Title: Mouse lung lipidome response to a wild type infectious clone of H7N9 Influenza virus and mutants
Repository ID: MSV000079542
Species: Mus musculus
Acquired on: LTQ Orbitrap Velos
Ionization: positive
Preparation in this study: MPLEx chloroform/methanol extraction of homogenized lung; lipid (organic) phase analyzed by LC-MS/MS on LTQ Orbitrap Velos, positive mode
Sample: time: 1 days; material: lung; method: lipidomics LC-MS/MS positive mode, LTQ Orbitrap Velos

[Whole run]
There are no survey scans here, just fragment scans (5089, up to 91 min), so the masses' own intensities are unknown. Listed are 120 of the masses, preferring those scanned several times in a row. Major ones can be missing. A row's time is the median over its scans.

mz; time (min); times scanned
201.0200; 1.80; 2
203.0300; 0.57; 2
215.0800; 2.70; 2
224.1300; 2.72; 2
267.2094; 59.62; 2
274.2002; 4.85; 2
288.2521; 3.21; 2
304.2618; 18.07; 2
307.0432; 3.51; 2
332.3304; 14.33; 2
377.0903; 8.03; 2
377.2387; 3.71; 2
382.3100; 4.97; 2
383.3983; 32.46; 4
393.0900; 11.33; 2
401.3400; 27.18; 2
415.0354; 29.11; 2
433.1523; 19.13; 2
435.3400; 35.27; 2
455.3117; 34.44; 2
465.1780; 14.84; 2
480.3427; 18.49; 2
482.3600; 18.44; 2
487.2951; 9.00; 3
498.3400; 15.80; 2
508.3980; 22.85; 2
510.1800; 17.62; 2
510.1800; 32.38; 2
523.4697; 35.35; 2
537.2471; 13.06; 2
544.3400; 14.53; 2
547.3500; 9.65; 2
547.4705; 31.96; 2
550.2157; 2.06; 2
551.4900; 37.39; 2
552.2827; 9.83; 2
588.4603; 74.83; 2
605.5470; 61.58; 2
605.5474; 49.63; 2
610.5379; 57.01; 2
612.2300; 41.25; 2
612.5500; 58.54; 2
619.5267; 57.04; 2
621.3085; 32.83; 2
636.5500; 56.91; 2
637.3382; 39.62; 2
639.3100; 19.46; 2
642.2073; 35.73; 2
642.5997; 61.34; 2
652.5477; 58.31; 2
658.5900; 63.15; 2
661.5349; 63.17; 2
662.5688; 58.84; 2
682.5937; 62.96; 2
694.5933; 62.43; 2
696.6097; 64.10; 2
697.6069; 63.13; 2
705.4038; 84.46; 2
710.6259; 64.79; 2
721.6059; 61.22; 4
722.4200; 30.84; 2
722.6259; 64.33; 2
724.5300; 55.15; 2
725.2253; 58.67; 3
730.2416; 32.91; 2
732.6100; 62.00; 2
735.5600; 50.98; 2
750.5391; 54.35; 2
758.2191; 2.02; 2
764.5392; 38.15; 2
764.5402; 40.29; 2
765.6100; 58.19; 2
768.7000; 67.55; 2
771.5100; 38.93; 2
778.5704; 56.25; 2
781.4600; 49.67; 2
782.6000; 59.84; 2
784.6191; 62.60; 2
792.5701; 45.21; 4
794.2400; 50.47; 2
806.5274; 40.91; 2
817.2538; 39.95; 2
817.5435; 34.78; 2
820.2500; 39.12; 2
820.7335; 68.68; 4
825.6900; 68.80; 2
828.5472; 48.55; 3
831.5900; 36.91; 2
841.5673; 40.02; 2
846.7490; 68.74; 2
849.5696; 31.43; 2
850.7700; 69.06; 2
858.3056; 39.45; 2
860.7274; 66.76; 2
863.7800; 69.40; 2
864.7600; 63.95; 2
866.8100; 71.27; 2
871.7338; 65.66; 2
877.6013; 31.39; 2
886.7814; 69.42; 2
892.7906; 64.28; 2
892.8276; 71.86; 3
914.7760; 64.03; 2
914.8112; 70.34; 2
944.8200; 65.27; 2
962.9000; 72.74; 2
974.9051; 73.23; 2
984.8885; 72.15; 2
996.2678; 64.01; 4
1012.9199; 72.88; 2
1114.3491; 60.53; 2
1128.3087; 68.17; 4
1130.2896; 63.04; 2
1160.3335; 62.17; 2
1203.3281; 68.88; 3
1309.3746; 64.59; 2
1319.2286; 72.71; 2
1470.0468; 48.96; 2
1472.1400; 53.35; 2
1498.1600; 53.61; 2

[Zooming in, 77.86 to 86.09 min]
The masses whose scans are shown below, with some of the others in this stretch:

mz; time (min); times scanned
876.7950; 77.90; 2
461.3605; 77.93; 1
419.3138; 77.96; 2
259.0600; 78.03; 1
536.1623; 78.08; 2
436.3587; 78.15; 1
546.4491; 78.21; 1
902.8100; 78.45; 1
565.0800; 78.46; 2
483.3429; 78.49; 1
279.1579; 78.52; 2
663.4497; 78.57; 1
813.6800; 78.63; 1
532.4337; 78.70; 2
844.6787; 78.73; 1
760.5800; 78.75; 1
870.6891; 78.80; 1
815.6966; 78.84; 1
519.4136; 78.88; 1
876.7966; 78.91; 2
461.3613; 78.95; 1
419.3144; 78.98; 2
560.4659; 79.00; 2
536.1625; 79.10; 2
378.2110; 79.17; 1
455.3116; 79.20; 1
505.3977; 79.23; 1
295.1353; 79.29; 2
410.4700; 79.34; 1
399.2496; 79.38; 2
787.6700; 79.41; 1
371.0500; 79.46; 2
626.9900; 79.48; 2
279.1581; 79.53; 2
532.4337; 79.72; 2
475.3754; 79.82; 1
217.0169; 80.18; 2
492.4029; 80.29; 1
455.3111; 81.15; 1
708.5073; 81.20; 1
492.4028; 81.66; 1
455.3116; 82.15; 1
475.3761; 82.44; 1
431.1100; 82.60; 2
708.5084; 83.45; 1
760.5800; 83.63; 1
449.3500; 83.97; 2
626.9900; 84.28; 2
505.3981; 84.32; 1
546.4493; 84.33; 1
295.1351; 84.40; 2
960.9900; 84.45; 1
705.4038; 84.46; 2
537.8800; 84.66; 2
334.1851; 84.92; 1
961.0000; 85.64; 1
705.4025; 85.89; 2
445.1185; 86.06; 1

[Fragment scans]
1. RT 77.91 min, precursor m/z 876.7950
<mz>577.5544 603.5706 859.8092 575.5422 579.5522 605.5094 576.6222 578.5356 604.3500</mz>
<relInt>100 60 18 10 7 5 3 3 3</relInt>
Likely formula C55H102O6 ([M+NH4]+, ion C55H106NO6+). Class: Glycerolipids. This scan alone may not settle the call.
Peak assignments: 605.5094 = C38H69O5+; 603.5706 = C40H75O3+; 577.5544 = C38H73O3+

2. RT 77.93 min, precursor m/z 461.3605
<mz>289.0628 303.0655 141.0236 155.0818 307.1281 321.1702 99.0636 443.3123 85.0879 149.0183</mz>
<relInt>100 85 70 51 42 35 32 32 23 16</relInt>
Ion formula C29H49O4+; adduct and structure open. This scan alone may not settle the call. Some main peaks are unassigned, so the spectrum may be mixed.

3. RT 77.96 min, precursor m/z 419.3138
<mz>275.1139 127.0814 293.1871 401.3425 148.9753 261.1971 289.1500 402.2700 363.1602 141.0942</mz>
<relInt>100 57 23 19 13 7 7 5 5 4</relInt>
Ion formula C26H43O4+; adduct and structure open. This scan alone may not settle the call. Some main peaks are unassigned, so the spectrum may be mixed.

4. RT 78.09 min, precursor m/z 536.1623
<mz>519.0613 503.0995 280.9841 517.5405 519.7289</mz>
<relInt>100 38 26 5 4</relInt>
Reads as siloxane background ion. This scan alone may not settle the call.

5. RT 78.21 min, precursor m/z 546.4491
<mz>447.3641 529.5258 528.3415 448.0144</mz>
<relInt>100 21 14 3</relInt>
Ion formula probably C34H60NO4+.

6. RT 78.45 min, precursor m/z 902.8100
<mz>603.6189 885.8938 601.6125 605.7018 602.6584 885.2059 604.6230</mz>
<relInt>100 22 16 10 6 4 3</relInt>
Ion formula probably C57H108NO6+.

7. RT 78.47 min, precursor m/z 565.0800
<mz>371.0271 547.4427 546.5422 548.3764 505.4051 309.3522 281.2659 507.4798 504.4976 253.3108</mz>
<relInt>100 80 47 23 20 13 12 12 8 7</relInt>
Ion formula probably C16H27N2O16P2+.

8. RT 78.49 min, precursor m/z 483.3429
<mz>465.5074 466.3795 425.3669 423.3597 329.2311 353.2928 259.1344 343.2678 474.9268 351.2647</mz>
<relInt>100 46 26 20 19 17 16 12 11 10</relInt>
Ion formula probably C29H48NaO4+. This ion alone may not settle the call.

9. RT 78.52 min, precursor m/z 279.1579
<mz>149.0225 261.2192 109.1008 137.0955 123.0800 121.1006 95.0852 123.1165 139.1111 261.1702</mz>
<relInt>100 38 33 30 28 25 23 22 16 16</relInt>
Likely formula C16H22O4 ([M+H]+, ion C16H23O4+).
Peak assignments: 149.0225 = C8H5O3+; 139.1111 = C9H15O+; 137.0955 = C9H13O+; 123.1165 = C9H15+; 123.0800 = C8H11O+; 121.1006 = C9H13+; 109.1008 = C8H13+; 95.0852 = C7H11+

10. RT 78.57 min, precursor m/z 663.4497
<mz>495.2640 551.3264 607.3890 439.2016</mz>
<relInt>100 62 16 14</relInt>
[M+H]+ of C42H63O4P, probably Tris(2,4-di-tert-butylphenyl)phosphate, CC(C)(C)c1ccc(OP(=O)(Oc2ccc(C(C)(C)C)cc2C(C)(C)C)Oc2ccc(C(C)(C)C)cc2C(C)(C)C)c(C(C)(C)C)c1.
Peak assignments: 607.3890 = C38H56O4P+; 551.3264 = C34H48O4P+; 495.2640 = C30H40O4P+; 439.2016 = C26H32O4P+
Chance of each structure for C42H63O4P [M+H]+: Tris(2,4-di-tert-butylphenyl)phosphate, CC(C)(C)c1ccc(OP(=O)(Oc2ccc(C(C)(C)C)cc2C(C)(C)C)Oc2ccc(C(C)(C)C)cc2C(C)(C)C)c(C(C)(C)C)c1: 80%; tris(3,5-ditert-butylphenyl) phosphate, CC(C)(C)c1cc(OP(=O)(Oc2cc(C(C)(C)C)cc(C(C)(C)C)c2)Oc2cc(C(C)(C)C)cc(C(C)(C)C)c2)cc(C(C)(C)C)c1: 4%; something else: 16%

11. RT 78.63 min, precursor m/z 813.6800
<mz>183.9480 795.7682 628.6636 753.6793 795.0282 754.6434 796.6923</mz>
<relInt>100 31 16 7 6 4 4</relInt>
Ion formula probably C47H94N2O6P+. This scan alone may not settle the call. Some main peaks are unassigned, so the spectrum may be mixed.

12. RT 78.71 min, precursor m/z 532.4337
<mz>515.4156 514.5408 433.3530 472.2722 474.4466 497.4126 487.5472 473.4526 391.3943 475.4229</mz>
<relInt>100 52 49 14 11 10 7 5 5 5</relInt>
Ion formula probably C33H58NO4+. Some main peaks are unassigned, so the spectrum may be mixed.

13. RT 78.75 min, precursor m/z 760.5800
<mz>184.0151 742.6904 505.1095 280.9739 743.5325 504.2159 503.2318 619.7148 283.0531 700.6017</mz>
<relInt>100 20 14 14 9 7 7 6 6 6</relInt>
Ion formula probably C42H83NO8P+.
Peak assignments: 184.0151 = C7H7NO3P+

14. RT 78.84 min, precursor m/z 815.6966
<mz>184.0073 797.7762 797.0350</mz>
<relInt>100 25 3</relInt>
Ion formula probably C47H96N2O6P+. This scan alone may not settle the call.

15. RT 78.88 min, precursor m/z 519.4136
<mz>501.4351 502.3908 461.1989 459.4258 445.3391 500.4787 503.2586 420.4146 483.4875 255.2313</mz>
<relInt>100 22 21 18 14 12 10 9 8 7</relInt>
Ion formula probably C31H55N2O4+. This scan alone may not settle the call. Some main peaks are unassigned, so the spectrum may be mixed.

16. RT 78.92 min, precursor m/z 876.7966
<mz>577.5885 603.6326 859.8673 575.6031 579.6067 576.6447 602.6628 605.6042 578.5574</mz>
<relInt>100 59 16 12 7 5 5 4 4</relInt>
Ion formula C55H106NO6+; adduct and structure open. This scan alone may not settle the call.
Peak assignments: 579.6067 = C39H79O2+; 577.5885 = C39H77O2+; 576.6447 = C40H82N+

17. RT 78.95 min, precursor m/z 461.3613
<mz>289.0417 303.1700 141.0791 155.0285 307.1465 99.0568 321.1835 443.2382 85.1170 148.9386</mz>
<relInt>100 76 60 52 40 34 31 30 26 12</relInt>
Ion formula probably C29H49O4+. This scan alone may not settle the call. Some main peaks are unassigned, so the spectrum may be mixed.

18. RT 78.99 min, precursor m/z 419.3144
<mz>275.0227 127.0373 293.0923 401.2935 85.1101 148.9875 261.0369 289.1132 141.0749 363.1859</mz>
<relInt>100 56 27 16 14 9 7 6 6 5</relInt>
Ion formula probably C26H43O4+. This scan alone may not settle the call. Some main peaks are unassigned, so the spectrum may be mixed.

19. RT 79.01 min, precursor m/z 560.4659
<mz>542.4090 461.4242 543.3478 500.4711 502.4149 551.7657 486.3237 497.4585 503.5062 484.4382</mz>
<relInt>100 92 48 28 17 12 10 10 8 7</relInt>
Ion formula probably C35H62NO4+. This scan alone may not settle the call.

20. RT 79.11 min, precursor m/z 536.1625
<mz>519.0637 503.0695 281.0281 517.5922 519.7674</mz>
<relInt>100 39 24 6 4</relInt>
Reads as siloxane background ion. This scan alone may not settle the call.

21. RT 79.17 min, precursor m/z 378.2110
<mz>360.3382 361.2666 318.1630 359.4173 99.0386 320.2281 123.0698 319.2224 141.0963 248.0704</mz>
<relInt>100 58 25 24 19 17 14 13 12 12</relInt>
Unassigned.

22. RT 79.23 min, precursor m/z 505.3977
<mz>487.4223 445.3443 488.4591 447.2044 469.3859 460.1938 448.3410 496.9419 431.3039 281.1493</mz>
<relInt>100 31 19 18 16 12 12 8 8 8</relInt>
Ion formula probably C30H53N2O4+. This scan alone may not settle the call. Some main peaks are unassigned, so the spectrum may be mixed.

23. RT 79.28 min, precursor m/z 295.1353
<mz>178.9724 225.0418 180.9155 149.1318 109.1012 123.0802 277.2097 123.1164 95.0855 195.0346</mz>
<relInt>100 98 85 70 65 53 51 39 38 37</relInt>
By mass alone: 149.1318 C11H17+, 123.1164 C9H15+, 123.0802 C8H11O+, 109.1012 C8H13+, 95.0855 C7H11+.

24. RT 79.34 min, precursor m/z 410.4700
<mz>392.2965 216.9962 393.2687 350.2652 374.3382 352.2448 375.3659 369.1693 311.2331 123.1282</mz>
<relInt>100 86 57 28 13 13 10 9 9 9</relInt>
Ion formula probably C28H60N+. Some main peaks are unassigned, so the spectrum may be mixed.

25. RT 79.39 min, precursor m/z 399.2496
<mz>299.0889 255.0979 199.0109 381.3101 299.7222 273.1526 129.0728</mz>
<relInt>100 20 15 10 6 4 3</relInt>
Ion formula C18H40O7P+; adduct and structure open. This scan alone may not settle the call. Some main peaks are unassigned, so the spectrum may be mixed.

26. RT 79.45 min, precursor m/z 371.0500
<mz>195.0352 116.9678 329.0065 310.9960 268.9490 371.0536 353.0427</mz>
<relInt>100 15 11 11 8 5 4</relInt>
Ranked ion formulas (unconfirmed): C15H16FN2O4S2+ 0.33.

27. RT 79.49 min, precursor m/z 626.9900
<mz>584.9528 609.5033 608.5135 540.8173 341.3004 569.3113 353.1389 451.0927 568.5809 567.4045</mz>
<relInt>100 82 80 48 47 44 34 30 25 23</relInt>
Reads as inorganic or metal-containing ion. This scan alone may not settle the call.

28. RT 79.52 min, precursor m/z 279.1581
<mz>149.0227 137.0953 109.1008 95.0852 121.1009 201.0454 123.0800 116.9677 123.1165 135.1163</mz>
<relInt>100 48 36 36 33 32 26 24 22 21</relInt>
Likely formula C16H22O4 ([M+H]+, ion C16H23O4+).
Peak assignments: 149.0227 = C8H5O3+; 137.0953 = C9H13O+; 135.1163 = C10H15+; 123.1165 = C9H15+; 123.0800 = C8H11O+; 121.1009 = C9H13+; 109.1008 = C8H13+; 95.0852 = C7H11+
Chance of each structure for C16H22O4 [M+H]+: Dibutyl phthalate, CCCCOC(=O)c1ccccc1C(=O)OCCCC: 48%; Diisobutyl phthalate, CC(C)COC(=O)c1ccccc1C(=O)OCC(C)C: 4%; something else: 48%

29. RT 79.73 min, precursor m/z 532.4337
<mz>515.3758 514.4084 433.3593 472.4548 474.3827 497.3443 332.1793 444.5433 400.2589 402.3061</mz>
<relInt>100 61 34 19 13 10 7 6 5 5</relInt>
Ion formula probably C33H58NO4+. This scan alone may not settle the call. Some main peaks are unassigned, so the spectrum may be mixed.

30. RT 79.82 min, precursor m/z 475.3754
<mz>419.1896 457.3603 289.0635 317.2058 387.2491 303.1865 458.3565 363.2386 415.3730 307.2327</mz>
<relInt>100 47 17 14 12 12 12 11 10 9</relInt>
Ion formula probably C30H51O4+. Some main peaks are unassigned, so the spectrum may be mixed.

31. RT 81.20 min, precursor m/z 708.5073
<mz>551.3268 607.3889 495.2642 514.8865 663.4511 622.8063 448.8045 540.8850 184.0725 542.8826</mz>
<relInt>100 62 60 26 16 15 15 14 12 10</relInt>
Losses from the precursor: C2H7N to 663.4511.

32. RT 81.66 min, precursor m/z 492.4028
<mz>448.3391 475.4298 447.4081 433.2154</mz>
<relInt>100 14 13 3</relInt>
Ranked ion formulas (unconfirmed): C30H54NO4+ 0.43.

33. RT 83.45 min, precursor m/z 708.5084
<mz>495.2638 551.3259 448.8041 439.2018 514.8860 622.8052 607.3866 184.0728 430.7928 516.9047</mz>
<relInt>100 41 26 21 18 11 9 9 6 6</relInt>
Ranked ion formulas (unconfirmed): C44H71NO4P+ 0.14.

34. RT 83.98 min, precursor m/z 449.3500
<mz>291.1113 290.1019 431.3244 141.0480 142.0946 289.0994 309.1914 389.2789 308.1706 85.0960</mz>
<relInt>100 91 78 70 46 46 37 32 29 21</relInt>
No confident match or formula.

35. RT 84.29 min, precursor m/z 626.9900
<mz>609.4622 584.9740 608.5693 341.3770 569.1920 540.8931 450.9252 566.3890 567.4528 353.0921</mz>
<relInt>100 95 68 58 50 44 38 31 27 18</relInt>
Reads as inorganic or metal-containing ion. This scan alone may not settle the call.

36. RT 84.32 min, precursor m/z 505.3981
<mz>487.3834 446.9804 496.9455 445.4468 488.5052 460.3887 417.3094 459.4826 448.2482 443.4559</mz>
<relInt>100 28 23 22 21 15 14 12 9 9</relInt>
Ion formula probably C30H53N2O4+.

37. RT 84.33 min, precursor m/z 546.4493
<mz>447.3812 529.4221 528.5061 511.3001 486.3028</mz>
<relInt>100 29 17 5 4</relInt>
Ion formula probably C34H60NO4+. This scan alone may not settle the call.
Peak assignments: 529.4221 = C34H57O4+; 447.3812 = C29H51O3+

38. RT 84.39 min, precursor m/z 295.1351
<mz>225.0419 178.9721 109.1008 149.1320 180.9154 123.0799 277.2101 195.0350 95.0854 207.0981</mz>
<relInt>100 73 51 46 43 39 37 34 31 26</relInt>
By mass alone: 149.1320 C11H17+, 109.1008 C8H13+, 95.0854 C7H11+.

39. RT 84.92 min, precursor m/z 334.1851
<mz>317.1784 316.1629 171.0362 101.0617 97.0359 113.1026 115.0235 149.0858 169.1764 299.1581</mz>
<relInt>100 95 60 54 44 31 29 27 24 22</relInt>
Not annotated.

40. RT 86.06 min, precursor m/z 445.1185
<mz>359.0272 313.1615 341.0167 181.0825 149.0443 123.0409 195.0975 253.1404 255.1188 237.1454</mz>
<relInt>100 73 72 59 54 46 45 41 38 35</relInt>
Not annotated.

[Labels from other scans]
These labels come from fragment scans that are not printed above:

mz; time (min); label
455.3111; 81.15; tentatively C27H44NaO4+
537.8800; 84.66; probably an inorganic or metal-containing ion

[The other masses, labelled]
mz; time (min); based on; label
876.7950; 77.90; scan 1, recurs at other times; probably C55H102O6 [M+NH4]+ (perhaps background, or a peak's tail)
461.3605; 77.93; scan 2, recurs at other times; probably C29H49O4+ (the spectrum may be mixed) (perhaps background, or a peak's tail)
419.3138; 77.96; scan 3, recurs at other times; probably C26H43O4+ (the spectrum may be mixed) (perhaps background, or a peak's tail)
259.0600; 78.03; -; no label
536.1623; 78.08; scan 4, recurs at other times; probably a siloxane background ion (perhaps background, or a peak's tail)
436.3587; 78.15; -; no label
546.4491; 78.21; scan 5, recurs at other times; tentatively C34H60NO4+ (perhaps background, or a peak's tail)
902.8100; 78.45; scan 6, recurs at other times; tentatively C57H108NO6+ (perhaps background, or a peak's tail)
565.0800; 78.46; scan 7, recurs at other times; tentatively C16H27N2O16P2+ (perhaps background, or a peak's tail)
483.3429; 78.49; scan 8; tentatively C29H48NaO4+
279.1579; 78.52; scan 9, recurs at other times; probably C16H22O4 [M+H]+ (perhaps background, or a peak's tail)
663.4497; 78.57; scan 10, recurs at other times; likely Tris(2,4-di-tert-butylphenyl)phosphate, C42H63O4P [M+H]+, usually a lab contaminant (perhaps background, or a peak's tail)
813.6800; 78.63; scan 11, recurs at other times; tentatively C47H94N2O6P+ (the spectrum may be mixed) (perhaps background, or a peak's tail)
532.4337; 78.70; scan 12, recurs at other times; tentatively C33H58NO4+ (the spectrum may be mixed) (perhaps background, or a peak's tail)
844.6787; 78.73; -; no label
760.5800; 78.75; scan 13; tentatively C42H83NO8P+
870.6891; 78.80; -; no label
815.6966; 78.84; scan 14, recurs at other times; tentatively C47H96N2O6P+ (perhaps background, or a peak's tail)
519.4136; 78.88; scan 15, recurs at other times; tentatively C31H55N2O4+ (the spectrum may be mixed) (perhaps background, or a peak's tail)
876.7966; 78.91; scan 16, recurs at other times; probably C55H106NO6+ (perhaps background, or a peak's tail)
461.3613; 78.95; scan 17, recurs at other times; tentatively C29H49O4+ (the spectrum may be mixed) (perhaps background, or a peak's tail)
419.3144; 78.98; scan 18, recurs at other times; tentatively C26H43O4+ (the spectrum may be mixed) (perhaps background, or a peak's tail)
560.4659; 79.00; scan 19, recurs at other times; tentatively C35H62NO4+ (perhaps background, or a peak's tail)
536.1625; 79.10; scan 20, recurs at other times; probably a siloxane background ion (perhaps background, or a peak's tail)
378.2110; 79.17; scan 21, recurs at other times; no label (perhaps background, or a peak's tail)
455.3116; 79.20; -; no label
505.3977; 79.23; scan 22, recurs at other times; tentatively C30H53N2O4+ (the spectrum may be mixed) (perhaps background, or a peak's tail)
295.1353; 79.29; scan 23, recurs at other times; no label (perhaps background, or a peak's tail)
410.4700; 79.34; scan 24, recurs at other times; tentatively C28H60N+ (the spectrum may be mixed) (perhaps background, or a peak's tail)
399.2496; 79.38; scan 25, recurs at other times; probably C18H40O7P+ (the spectrum may be mixed) (perhaps background, or a peak's tail)
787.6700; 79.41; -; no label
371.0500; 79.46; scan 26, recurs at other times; no label (perhaps background, or a peak's tail)
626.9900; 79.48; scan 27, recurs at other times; probably an inorganic or metal-containing ion (perhaps background, or a peak's tail)
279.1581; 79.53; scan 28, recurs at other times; probably C16H22O4 [M+H]+ (perhaps background, or a peak's tail)
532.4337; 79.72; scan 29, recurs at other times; tentatively C33H58NO4+ (the spectrum may be mixed) (perhaps background, or a peak's tail)
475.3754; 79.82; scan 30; tentatively C30H51O4+ (the spectrum may be mixed)
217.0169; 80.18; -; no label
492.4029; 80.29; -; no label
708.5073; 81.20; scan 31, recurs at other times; no label (perhaps background, or a peak's tail)
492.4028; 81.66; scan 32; no label
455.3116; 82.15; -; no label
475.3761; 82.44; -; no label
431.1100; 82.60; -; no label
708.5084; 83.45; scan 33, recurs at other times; no label (perhaps background, or a peak's tail)
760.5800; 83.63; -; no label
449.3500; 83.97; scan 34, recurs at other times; no label (perhaps background, or a peak's tail)
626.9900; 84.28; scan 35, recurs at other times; probably an inorganic or metal-containing ion (perhaps background, or a peak's tail)
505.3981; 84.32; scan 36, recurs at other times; tentatively C30H53N2O4+ (perhaps background, or a peak's tail)
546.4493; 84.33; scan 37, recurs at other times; tentatively C34H60NO4+ (perhaps background, or a peak's tail)
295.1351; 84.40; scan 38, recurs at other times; no label (perhaps background, or a peak's tail)
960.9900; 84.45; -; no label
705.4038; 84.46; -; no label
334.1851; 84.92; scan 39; no label
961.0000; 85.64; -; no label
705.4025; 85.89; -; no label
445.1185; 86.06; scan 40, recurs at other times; no label (perhaps background, or a peak's tail)